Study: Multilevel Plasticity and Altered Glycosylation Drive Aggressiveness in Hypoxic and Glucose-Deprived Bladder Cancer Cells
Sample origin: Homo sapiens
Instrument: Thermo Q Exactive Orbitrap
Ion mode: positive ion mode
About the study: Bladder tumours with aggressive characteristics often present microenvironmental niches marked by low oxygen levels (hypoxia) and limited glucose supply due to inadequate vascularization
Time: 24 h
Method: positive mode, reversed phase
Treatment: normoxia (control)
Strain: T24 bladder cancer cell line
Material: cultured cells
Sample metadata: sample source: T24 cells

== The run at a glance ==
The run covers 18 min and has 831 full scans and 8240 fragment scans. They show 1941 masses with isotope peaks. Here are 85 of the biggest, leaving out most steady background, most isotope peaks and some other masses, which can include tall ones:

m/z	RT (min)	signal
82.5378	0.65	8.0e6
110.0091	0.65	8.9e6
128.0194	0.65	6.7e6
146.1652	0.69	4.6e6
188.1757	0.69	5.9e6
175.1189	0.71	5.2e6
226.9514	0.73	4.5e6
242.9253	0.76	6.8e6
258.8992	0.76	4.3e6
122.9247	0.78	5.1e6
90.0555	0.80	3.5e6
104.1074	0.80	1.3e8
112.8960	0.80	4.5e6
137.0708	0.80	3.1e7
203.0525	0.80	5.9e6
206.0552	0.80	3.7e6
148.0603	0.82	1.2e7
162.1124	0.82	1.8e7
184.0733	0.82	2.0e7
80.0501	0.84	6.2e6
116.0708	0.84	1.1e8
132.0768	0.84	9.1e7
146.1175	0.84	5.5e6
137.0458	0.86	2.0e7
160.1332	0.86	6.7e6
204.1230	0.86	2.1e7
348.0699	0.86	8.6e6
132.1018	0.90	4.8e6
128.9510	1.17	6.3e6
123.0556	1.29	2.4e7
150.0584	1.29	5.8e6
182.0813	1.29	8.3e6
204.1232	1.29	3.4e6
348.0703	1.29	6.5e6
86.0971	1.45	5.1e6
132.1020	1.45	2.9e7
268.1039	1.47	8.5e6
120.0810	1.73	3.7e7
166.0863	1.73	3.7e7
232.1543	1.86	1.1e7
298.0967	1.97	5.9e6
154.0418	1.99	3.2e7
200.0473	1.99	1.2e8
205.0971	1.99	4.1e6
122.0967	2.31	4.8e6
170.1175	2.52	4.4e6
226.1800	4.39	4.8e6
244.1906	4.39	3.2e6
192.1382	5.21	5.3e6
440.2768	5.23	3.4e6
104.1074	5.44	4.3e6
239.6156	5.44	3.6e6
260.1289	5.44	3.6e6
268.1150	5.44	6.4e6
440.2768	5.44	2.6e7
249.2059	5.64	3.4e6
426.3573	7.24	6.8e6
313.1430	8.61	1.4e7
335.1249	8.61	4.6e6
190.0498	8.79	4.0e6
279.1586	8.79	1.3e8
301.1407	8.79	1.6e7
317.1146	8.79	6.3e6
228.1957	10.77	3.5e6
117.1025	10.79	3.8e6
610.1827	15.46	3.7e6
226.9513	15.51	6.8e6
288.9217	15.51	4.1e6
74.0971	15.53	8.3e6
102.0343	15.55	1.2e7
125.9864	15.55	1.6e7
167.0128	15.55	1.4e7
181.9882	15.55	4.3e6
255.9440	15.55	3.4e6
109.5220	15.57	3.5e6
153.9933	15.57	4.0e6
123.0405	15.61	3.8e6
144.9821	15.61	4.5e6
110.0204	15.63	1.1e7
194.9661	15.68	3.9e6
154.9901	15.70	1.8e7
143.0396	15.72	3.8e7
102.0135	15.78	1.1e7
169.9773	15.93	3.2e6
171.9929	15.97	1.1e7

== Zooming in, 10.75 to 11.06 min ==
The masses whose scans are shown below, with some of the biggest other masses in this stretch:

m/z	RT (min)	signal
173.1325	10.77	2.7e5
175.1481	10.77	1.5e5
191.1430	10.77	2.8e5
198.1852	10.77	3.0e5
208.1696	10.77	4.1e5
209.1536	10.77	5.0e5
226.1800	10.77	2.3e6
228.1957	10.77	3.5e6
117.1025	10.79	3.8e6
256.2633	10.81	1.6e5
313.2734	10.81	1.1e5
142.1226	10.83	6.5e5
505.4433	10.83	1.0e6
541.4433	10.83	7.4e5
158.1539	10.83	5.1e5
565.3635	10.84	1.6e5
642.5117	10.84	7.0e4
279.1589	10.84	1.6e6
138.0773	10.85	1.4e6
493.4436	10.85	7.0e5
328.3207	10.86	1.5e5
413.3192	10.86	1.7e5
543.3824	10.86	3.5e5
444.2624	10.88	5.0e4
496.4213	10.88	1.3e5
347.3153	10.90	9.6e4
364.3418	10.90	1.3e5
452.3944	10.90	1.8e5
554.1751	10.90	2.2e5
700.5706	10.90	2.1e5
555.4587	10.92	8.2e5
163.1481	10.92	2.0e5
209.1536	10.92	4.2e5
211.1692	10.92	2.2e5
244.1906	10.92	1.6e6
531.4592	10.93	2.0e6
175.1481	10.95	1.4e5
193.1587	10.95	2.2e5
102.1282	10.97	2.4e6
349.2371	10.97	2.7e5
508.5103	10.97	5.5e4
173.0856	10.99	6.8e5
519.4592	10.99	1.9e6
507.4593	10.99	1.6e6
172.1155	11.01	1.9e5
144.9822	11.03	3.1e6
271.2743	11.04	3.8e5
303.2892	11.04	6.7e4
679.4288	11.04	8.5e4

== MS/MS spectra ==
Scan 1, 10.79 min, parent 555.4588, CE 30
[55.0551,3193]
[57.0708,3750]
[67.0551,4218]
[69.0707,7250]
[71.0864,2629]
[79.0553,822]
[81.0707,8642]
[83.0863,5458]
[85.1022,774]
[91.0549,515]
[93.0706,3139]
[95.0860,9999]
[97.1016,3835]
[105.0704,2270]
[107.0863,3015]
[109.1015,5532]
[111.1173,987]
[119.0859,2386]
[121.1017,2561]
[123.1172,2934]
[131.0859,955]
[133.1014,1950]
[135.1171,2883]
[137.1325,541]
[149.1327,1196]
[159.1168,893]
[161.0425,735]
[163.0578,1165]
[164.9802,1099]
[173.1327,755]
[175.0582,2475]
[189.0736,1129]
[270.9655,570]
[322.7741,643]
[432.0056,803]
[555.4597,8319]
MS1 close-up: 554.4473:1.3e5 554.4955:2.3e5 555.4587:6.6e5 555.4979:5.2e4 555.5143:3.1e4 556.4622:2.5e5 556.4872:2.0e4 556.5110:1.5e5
Small ions: 173.1327 C13H17+, 159.1168 C12H15+, 149.1327 C11H17+, 137.1325 C10H17+, 135.1171 C10H15+, 133.1014 C10H13+, 131.0859 C10H11+, 123.1172 C9H15+, 121.1017 C9H13+, 119.0859 C9H11+, 111.1173 C8H15+, 109.1015 C8H13+, 107.0863 C8H11+, 105.0704 C8H9+, 97.1016 C7H13+, 95.0860 C7H11+, 93.0706 C7H9+, 91.0549 C7H7+, 85.1022 C6H13+, 83.0863 C6H11+, 81.0707 C6H9+, 71.0864 C5H11+, 69.0707 C5H9+, 67.0551 C5H7+, 55.0551 C4H7+. No formula scored well. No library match.

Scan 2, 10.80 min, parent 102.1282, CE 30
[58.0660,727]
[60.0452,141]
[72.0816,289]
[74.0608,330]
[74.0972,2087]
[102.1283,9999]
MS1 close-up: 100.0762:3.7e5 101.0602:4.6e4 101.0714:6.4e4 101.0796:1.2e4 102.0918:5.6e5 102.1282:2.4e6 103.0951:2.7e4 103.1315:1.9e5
[M+H]+ of C6H15N, probably Triethylamine, CCN(CC)CC.
Ranked candidates for C6H15N [M+H]+: 0.76 Triethylamine, CCN(CC)CC | 0.24 other
Peaks: 58.0660 = C3H8N+ loss of C3H8 | 72.0816 = C4H10N+ loss of C2H6 | 74.0972 = C4H12N+ loss of C2H4 | 102.1283 = C6H16N+ precursor

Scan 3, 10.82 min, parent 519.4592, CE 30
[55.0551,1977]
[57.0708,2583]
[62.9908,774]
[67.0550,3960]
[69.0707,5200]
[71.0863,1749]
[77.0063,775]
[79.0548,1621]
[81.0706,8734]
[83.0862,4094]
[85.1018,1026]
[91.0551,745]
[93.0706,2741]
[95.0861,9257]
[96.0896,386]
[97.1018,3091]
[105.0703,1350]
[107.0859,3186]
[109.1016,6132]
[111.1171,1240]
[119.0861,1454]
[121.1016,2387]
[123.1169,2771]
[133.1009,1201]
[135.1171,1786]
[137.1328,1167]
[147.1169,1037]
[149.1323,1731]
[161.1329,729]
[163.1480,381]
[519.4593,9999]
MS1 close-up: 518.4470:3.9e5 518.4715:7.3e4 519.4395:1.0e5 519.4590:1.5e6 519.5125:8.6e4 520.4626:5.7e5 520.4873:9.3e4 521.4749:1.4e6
Small ions: 161.1329 C12H17+, 147.1169 C11H15+, 137.1328 C10H17+, 135.1171 C10H15+, 123.1169 C9H15+, 121.1016 C9H13+, 119.0861 C9H11+, 111.1171 C8H15+, 109.1016 C8H13+, 107.0859 C8H11+, 105.0703 C8H9+, 97.1018 C7H13+, 95.0861 C7H11+, 93.0706 C7H9+, 91.0551 C7H7+, 85.1018 C6H13+, 83.0862 C6H11+, 81.0706 C6H9+, 79.0548 C6H7+, 71.0863 C5H11+, 69.0707 C5H9+, 67.0550 C5H7+, 57.0708 C4H9+, 55.0551 C4H7+. Candidate ion formulas, none certain: C34H63OS+, score 0.41. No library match.

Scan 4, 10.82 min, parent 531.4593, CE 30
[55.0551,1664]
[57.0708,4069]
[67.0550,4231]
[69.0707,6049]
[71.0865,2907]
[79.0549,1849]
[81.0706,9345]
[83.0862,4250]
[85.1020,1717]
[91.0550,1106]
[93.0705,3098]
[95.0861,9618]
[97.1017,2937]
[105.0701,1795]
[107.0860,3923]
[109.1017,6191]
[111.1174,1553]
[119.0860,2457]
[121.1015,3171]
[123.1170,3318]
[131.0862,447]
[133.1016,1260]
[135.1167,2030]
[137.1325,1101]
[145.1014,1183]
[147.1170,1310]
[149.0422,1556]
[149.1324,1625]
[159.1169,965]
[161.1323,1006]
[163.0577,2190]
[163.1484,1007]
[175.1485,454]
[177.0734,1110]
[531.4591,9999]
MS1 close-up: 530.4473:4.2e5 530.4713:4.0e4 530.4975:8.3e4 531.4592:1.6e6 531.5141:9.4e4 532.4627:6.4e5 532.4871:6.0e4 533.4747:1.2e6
Small ions: 163.1484 C12H19+, 159.1169 C12H15+, 149.1324 C11H17+, 147.1170 C11H15+, 145.1014 C11H13+, 137.1325 C10H17+, 135.1167 C10H15+, 133.1016 C10H13+, 123.1170 C9H15+, 121.1015 C9H13+, 119.0860 C9H11+, 111.1174 C8H15+, 109.1017 C8H13+, 107.0860 C8H11+, 105.0701 C8H9+, 97.1017 C7H13+, 95.0861 C7H11+, 93.0705 C7H9+, 91.0550 C7H7+, 85.1020 C6H13+, 83.0862 C6H11+, 81.0706 C6H9+, 79.0549 C6H7+, 71.0865 C5H11+, 69.0707 C5H9+, 67.0550 C5H7+, 57.0708 C4H9+, 55.0551 C4H7+. No formula scored well. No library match.

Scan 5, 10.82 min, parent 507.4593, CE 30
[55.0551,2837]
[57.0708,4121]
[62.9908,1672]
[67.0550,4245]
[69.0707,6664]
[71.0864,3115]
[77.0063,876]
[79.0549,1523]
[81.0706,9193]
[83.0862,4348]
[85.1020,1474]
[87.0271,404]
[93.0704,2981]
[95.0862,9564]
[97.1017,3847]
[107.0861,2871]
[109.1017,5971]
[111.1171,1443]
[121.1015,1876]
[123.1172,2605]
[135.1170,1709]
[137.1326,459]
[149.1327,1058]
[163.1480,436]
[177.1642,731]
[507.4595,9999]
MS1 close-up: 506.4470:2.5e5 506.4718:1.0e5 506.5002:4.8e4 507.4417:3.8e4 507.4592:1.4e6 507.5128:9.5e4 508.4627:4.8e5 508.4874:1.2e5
Candidate ion formulas, none certain: C33H63OS+, score 0.52. Assuming C33H63OS+: fragments: 177.1642 C13H21+, 163.1480 C12H19+, 149.1327 C11H17+, 137.1326 C10H17+, 135.1170 C10H15+, 123.1172 C9H15+, 121.1015 C9H13+, 111.1171 C8H15+, 109.1017 C8H13+, 107.0861 C8H11+, 97.1017 C7H13+, 95.0862 C7H11+, 93.0704 C7H9+, 87.0271 C4H7S+, 85.1020 C6H13+, 83.0862 C6H11+, 81.0706 C6H9+, 79.0549 C6H7+, 77.0063 C2H5OS+, 71.0864 C5H11+, 69.0707 C5H9+, 67.0550 C5H7+, 62.9908 CH3OS+, 57.0708 C4H9+, 55.0551 C4H7+. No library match.

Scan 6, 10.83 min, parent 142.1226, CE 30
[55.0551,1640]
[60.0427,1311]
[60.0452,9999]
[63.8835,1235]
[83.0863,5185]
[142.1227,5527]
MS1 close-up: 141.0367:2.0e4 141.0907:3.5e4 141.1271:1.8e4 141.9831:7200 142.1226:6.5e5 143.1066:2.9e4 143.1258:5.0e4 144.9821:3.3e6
Likely formula C8H15NO ([M+H]+, ion C8H16NO+).
Ranked candidates for C8H15NO [M+H]+: 0.35 N-Cyclohexylacetamide, CC(=O)NC1CCCCC1 | 0.18 1-(cyclohexylamino)ethenol, C=C(O)NC1CCCCC1 | 0.16 2-(cyclohexylamino)acetaldehyde, O=CCNC1CCCCC1 | 0.31 other
Peaks: 55.0551 = C4H7+ loss of C4H9NO | 60.0452 = C2H6NO+ loss of C6H10 | 83.0863 = C6H11+ loss of C2H5NO | 142.1227 = C8H16NO+ precursor

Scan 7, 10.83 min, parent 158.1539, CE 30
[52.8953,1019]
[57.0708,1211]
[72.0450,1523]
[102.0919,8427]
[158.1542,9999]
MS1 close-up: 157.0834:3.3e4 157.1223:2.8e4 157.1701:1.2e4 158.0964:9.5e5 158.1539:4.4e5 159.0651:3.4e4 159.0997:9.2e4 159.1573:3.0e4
Likely formula C9H19NO ([M+H]+, ion C9H20NO+). The spectrum may be mixed.
Peaks: 57.0708 = C4H9+ | 72.0450 = C3H6NO+ loss of C6H14 | 102.0919 = C5H12NO+ loss of C4H8 | 158.1542 = C9H20NO+ precursor

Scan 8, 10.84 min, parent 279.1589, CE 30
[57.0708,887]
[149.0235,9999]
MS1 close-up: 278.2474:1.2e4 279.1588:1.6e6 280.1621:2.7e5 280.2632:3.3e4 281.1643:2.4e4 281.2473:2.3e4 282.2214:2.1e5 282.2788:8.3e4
[M+H]+ of C16H22O4; a weak lead is Dibutyl phthalate, CCCCOC(=O)c1ccccc1C(=O)OCCCC or something close to it. Likely class: Benzene and substituted derivatives.
Peaks: 57.0708 = C4H9+ | 149.0235 = C8H5O3+

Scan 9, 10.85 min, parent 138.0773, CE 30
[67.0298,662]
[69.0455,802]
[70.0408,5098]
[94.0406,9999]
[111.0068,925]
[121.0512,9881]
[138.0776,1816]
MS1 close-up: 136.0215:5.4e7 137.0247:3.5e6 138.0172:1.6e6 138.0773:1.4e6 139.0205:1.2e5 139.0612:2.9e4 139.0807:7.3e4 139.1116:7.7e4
Likely formula C5H7N5 ([M+H]+, ion C5H8N5+). The spectrum may be mixed.
Peaks: 67.0298 = C3H3N2+ loss of C2H5N3 | 69.0455 = C3H5N2+ loss of C2H3N3 | 94.0406 = C4H4N3+ loss of CH4N2 | 121.0512 = C5H5N4+ loss of NH3 | 138.0776 = C5H8N5+ precursor

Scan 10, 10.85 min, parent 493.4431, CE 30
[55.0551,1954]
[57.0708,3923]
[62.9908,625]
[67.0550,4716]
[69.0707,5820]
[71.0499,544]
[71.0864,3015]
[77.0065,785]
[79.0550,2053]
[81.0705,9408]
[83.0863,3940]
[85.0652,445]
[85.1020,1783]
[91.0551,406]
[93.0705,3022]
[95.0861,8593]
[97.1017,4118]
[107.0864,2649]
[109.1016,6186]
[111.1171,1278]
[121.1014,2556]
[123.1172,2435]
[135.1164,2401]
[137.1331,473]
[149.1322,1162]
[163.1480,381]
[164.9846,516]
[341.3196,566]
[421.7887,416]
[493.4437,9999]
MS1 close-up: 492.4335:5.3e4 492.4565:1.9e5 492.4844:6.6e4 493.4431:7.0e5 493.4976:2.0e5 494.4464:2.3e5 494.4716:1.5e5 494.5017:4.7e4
Small ions: 137.1331 C10H17+, 123.1172 C9H15+, 121.1014 C9H13+, 111.1171 C8H15+, 109.1016 C8H13+, 107.0864 C8H11+, 97.1017 C7H13+, 95.0861 C7H11+, 93.0705 C7H9+, 85.1020 C6H13+, 83.0863 C6H11+, 81.0705 C6H9+, 79.0550 C6H7+, 71.0864 C5H11+, 71.0499 C4H7O+, 69.0707 C5H9+, 67.0550 C5H7+, 57.0708 C4H9+, 55.0551 C4H7+. Candidate ion formulas, none certain: C32H61OS+, score 0.46. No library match.

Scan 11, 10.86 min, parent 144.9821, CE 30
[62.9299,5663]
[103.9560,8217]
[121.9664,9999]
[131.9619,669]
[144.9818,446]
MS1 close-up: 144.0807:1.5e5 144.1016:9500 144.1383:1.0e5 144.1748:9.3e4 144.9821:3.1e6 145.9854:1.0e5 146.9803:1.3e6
Reads as inorganic or metal-containing ion.

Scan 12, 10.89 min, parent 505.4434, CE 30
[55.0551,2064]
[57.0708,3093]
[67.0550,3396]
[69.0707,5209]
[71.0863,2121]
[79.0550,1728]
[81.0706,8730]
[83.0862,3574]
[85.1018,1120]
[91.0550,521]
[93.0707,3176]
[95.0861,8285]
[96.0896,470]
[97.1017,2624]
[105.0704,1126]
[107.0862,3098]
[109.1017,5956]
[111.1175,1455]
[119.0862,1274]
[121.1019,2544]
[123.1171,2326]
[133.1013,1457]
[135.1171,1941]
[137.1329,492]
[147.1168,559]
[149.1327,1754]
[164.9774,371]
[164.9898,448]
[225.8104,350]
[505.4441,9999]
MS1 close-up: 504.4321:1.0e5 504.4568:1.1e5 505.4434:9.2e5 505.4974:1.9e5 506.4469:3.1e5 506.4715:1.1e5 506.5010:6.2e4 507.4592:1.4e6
Small ions: 149.1327 C11H17+, 147.1168 C11H15+, 137.1329 C10H17+, 135.1171 C10H15+, 133.1013 C10H13+, 123.1171 C9H15+, 121.1019 C9H13+, 119.0862 C9H11+, 111.1175 C8H15+, 109.1017 C8H13+, 107.0862 C8H11+, 105.0704 C8H9+, 97.1017 C7H13+, 95.0861 C7H11+, 93.0707 C7H9+, 91.0550 C7H7+, 85.1018 C6H13+, 83.0862 C6H11+, 81.0706 C6H9+, 79.0550 C6H7+, 71.0863 C5H11+, 69.0707 C5H9+, 67.0550 C5H7+, 57.0708 C4H9+, 55.0551 C4H7+. Candidate ion formulas, none certain: C33H61OS+, score 0.42. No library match.

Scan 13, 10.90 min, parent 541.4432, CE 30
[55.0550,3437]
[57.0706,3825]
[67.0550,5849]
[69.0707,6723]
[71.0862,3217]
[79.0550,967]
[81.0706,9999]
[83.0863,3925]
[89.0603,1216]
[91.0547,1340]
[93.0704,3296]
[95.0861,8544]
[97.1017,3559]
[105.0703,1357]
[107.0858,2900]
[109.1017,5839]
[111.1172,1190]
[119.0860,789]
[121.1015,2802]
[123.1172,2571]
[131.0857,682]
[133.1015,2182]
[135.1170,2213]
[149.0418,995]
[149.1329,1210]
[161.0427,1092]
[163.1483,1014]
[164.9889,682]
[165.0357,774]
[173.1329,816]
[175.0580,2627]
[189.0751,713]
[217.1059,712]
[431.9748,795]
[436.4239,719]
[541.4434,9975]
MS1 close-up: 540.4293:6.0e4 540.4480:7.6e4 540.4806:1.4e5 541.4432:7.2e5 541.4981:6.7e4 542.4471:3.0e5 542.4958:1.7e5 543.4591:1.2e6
Small ions: 173.1329 C13H17+, 163.1483 C12H19+, 149.1329 C11H17+, 135.1170 C10H15+, 133.1015 C10H13+, 131.0857 C10H11+, 123.1172 C9H15+, 121.1015 C9H13+, 119.0860 C9H11+, 111.1172 C8H15+, 109.1017 C8H13+, 107.0858 C8H11+, 105.0703 C8H9+, 97.1017 C7H13+, 95.0861 C7H11+, 93.0704 C7H9+, 91.0547 C7H7+, 89.0603 C4H9O2+, 83.0863 C6H11+, 81.0706 C6H9+, 79.0550 C6H7+, 71.0862 C5H11+, 69.0707 C5H9+, 67.0550 C5H7+, 57.0706 C4H9+, 55.0550 C4H7+. No formula scored well. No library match.

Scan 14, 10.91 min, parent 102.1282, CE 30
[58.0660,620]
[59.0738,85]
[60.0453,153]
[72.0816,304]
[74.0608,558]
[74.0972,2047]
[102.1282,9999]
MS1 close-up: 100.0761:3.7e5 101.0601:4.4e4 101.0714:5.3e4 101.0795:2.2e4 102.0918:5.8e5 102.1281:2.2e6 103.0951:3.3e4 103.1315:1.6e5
[M+H]+ of C6H15N, probably Triethylamine, CCN(CC)CC. Likely class: Organonitrogen compounds.
Ranked candidates for C6H15N [M+H]+: 0.75 Triethylamine, CCN(CC)CC | 0.25 other
Peaks: 58.0660 = C3H8N+ loss of C3H8 | 72.0816 = C4H10N+ loss of C2H6 | 74.0972 = C4H12N+ loss of C2H4 | 102.1282 = C6H16N+ precursor

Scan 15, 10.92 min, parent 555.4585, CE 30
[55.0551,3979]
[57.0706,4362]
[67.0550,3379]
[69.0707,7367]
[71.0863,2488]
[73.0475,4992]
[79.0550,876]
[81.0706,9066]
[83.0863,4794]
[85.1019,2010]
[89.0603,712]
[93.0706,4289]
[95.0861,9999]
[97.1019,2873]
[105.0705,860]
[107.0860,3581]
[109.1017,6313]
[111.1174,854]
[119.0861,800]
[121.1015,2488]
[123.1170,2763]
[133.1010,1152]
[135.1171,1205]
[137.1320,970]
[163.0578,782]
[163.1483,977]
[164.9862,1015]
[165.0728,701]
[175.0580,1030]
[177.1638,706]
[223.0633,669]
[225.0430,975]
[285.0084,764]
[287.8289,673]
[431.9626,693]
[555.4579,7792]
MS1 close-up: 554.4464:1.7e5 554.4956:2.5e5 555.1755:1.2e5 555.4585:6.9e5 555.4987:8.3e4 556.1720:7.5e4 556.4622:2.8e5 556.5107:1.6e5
Small ions: 163.1483 C12H19+, 135.1171 C10H15+, 123.1170 C9H15+, 121.1015 C9H13+, 119.0861 C9H11+, 111.1174 C8H15+, 109.1017 C8H13+, 107.0860 C8H11+, 105.0705 C8H9+, 97.1019 C7H13+, 95.0861 C7H11+, 93.0706 C7H9+, 89.0603 C4H9O2+, 85.1019 C6H13+, 83.0863 C6H11+, 81.0706 C6H9+, 79.0550 C6H7+, 71.0863 C5H11+, 69.0707 C5H9+, 67.0550 C5H7+, 57.0706 C4H9+, 55.0551 C4H7+. No formula scored well. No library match.

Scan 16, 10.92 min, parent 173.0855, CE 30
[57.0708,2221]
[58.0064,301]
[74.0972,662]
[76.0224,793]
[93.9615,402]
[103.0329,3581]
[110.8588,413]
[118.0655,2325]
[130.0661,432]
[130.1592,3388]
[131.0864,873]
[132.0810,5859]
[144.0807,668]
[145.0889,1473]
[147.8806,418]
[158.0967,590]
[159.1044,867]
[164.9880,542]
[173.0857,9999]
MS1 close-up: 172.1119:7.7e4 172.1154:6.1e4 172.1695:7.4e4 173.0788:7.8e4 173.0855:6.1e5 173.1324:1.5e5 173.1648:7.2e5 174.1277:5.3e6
Likely formula C6H12N4S ([M+H]+, ion C6H13N4S+). The spectrum may be mixed.

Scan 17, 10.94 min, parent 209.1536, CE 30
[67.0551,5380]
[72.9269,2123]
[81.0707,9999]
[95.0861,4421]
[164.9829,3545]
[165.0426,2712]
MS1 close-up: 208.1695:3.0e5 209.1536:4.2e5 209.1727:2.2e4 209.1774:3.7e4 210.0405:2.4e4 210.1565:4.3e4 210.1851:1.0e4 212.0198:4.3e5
Composition C13H21O2+; not identified further.
Ranked candidates for C13H20O2 [M+H]+: 0.12 Isobornyl acrylate, C=CC(=O)OC1CC2CCC1(C)C2(C)C | 0.88 other
Peaks: 67.0551 = C5H7+ | 81.0707 = C6H9+ | 95.0861 = C7H11+

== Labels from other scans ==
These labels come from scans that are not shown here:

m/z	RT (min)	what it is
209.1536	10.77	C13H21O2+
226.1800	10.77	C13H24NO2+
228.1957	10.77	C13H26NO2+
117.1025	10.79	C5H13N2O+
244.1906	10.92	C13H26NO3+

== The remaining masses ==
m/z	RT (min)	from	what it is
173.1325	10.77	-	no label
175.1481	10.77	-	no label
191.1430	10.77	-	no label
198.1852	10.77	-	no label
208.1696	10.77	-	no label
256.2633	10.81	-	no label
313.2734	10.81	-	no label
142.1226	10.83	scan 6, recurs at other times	probably C8H15NO [M+H]+ (perhaps background, or a peak's tail)
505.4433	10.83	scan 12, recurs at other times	no label (perhaps background, or a peak's tail)
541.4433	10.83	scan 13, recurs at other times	no label (perhaps background, or a peak's tail)
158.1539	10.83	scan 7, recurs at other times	probably C9H19NO [M+H]+ (the spectrum may be mixed) (perhaps background, or a peak's tail)
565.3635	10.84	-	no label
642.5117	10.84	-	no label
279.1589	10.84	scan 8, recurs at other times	tentatively Dibutyl phthalate or an isomer, C16H22O4 [M+H]+, usually a lab contaminant (perhaps background, or a peak's tail)
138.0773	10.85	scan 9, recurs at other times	probably C5H7N5 [M+H]+ (the spectrum may be mixed) (perhaps background, or a peak's tail)
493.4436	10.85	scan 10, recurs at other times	no label (perhaps background, or a peak's tail)
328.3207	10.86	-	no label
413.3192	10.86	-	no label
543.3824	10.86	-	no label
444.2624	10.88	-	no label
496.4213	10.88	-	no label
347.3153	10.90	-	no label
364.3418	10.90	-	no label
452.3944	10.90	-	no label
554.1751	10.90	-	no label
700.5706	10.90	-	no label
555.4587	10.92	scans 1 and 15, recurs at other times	no label (perhaps background, or a peak's tail)
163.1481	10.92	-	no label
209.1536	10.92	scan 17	C13H21O2+
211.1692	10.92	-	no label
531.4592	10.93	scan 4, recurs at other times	no label (perhaps background, or a peak's tail)
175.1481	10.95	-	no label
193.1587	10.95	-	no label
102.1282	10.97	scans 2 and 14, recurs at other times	likely Triethylamine, C6H15N [M+H]+, usually a lab contaminant (perhaps background, or a peak's tail)
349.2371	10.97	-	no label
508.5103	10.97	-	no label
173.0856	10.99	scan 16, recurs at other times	probably C6H12N4S [M+H]+ (the spectrum may be mixed) (perhaps background, or a peak's tail)
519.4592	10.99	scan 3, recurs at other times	no label (perhaps background, or a peak's tail)
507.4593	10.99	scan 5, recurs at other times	no label (perhaps background, or a peak's tail)
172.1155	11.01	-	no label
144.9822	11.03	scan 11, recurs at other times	probably an inorganic or metal-containing ion (perhaps background, or a peak's tail)
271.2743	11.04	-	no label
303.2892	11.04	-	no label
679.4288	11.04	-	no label